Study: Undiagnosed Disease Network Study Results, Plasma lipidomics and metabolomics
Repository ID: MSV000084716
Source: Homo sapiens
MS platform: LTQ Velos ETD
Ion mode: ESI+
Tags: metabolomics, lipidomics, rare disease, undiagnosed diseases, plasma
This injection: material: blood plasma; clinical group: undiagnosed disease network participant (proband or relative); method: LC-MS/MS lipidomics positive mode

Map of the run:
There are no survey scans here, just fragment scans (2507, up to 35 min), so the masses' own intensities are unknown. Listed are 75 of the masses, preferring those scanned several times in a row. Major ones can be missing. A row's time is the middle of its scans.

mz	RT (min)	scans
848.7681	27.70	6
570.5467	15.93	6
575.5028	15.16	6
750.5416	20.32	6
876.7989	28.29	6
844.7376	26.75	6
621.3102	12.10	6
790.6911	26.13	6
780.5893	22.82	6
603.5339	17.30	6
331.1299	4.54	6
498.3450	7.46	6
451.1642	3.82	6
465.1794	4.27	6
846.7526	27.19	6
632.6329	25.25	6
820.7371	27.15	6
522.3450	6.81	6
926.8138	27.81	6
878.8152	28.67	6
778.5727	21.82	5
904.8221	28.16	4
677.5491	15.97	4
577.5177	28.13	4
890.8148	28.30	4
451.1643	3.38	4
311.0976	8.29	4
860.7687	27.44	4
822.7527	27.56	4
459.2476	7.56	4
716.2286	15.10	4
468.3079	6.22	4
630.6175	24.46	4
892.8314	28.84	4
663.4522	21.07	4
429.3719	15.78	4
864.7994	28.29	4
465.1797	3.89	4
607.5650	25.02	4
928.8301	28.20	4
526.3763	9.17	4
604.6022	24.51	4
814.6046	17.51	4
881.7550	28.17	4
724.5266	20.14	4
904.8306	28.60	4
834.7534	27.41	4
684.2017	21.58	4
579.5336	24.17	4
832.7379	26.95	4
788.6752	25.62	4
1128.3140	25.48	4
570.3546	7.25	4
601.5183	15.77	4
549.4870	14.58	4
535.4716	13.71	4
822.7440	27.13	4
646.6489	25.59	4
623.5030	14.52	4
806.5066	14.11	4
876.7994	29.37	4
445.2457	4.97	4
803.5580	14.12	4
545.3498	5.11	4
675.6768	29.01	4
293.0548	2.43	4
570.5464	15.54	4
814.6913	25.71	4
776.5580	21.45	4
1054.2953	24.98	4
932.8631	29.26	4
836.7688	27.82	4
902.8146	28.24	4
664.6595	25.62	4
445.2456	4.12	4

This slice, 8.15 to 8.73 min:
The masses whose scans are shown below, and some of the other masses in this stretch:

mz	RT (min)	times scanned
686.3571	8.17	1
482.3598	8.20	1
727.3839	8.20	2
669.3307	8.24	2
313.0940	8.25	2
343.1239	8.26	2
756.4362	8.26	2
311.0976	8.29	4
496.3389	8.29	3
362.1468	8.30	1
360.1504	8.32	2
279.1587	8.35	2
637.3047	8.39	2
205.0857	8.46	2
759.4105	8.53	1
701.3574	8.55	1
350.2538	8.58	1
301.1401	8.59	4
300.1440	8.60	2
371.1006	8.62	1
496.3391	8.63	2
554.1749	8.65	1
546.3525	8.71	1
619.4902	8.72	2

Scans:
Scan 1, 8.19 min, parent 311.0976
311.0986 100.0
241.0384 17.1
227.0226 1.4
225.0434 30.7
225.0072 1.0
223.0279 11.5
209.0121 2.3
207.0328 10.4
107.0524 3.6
Likely siloxane background ion. Confidence 0.95.

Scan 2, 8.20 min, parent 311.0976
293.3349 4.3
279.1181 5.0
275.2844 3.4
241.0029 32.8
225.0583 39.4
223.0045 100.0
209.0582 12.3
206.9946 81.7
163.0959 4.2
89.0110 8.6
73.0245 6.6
Likely siloxane background ion. This scan alone may not settle the call. Confidence 0.93.

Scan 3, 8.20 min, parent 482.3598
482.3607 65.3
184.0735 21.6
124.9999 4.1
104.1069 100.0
Probably LPC O-16:0, C24H52NO6P, as [M+H]+. Confidence 0.84.
Peak formulas, by exact mass:
- m/z 104.1069 C5H14NO+
- m/z 124.9999 C2H6O4P+
- m/z 184.0735 C5H15NO4P+
- m/z 482.3607 C24H53NO6P+ precursor

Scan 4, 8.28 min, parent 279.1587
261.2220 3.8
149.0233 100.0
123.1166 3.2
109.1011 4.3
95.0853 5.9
[M+H]+ of C16H22O4; a weak lead is Dibutyl phthalate, CCCCOC(=O)c1ccccc1C(=O)OCCCC or something close to it. Confidence 0.52. Class: Benzene and substituted derivatives.
Peak formulas, by exact mass:
- m/z 95.0853 C7H11+
- m/z 109.1011 C8H13+
- m/z 149.0233 C8H5O3+

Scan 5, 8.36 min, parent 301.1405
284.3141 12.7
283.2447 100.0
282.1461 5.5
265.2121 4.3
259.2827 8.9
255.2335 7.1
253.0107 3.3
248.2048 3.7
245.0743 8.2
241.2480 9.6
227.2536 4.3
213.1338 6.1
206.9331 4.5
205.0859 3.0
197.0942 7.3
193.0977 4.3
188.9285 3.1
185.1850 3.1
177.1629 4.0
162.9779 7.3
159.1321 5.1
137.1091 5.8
The ion is C16H22NaO4+. This ion alone may not settle the call.

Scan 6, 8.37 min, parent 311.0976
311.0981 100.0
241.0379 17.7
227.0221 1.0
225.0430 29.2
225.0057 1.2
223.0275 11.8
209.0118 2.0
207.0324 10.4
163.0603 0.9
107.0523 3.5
Likely siloxane background ion. Confidence 0.95.

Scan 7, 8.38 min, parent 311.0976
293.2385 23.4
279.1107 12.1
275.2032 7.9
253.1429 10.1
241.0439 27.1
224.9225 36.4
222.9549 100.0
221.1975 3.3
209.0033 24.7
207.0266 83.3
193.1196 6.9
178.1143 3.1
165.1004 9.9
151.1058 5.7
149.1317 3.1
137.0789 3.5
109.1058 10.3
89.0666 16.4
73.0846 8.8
Likely siloxane background ion. This scan alone may not settle the call. Confidence 0.93.

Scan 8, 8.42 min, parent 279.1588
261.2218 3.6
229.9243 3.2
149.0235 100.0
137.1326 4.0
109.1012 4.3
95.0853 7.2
[M+H]+ of C16H22O4; a weak lead is Dibutyl phthalate, CCCCOC(=O)c1ccccc1C(=O)OCCCC or something close to it. Confidence 0.51. Class: Benzene and substituted derivatives.
Peak formulas, by exact mass:
- m/z 95.0853 C7H11+
- m/z 109.1012 C8H13+
- m/z 137.1326 C10H17+
- m/z 149.0235 C8H5O3+

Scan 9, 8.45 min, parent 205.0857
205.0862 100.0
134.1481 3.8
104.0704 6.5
Tentative composition C12H13O3+. This scan alone may not settle the call.

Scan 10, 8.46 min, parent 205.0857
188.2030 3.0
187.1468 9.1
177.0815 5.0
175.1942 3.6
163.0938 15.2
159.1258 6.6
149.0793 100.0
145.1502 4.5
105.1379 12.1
Tentative composition C12H13O3+. This scan alone may not settle the call. Much of the strong signal is not assigned to this ion.

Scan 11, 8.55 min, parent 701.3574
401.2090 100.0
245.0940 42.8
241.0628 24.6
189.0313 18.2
Tentative composition C35H59O10P2+. Confidence 0.75.
Peak formulas, by exact mass:
- m/z 189.0313 C7H10O4P+
- m/z 241.0628 C11H14O4P+
- m/z 245.0940 C11H18O4P+
- m/z 401.2090 C20H34O6P+

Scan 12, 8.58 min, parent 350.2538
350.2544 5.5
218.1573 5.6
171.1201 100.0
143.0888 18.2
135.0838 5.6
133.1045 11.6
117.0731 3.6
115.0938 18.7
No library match. Candidate ion formulas, none certain: C18H40NOS2+, score 0.17.

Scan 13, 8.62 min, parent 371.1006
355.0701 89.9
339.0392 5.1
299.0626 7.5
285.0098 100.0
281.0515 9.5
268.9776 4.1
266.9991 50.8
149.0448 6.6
Likely siloxane background ion. This scan alone may not settle the call. Confidence 0.93.

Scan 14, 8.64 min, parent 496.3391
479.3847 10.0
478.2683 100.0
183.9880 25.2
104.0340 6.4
The ion is C24H51NO7P+. This scan alone may not settle the call. Much of the strong signal is not assigned to this ion.

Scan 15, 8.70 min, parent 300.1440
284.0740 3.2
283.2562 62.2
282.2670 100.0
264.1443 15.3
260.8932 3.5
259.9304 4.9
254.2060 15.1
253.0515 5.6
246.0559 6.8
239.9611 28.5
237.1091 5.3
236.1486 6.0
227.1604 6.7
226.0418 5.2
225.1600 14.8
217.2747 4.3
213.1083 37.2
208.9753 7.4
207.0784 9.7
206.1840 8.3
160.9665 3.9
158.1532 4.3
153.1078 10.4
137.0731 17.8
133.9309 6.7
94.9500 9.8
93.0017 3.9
Tentative composition C15H18N5O2+. This scan alone may not settle the call. Much of the strong signal is not assigned to this ion.

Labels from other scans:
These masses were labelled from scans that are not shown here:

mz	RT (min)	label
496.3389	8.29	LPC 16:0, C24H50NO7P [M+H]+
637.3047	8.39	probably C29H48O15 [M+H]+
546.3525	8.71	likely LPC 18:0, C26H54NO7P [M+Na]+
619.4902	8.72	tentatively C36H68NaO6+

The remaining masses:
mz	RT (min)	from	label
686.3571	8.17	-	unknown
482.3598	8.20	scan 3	likely LPC O-16:0, C24H52NO6P [M+H]+
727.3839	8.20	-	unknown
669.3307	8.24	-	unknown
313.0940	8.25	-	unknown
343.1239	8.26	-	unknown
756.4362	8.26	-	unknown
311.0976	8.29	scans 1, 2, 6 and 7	probably a siloxane background ion
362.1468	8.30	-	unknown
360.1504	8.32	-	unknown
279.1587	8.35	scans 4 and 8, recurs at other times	tentatively Dibutyl phthalate or an isomer, C16H22O4 [M+H]+, usually a lab contaminant (perhaps background, or a peak's tail)
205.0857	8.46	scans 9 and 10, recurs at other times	tentatively C12H13O3+ (perhaps background, or a peak's tail)
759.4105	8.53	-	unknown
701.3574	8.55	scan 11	tentatively C35H59O10P2+
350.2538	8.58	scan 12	unknown
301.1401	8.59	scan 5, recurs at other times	probably C16H22NaO4+ (perhaps background, or a peak's tail)
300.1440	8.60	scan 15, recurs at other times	tentatively C15H18N5O2+ (the spectrum may be mixed) (perhaps background, or a peak's tail)
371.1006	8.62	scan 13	probably a siloxane background ion
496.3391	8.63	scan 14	probably C24H51NO7P+ (the spectrum may be mixed)
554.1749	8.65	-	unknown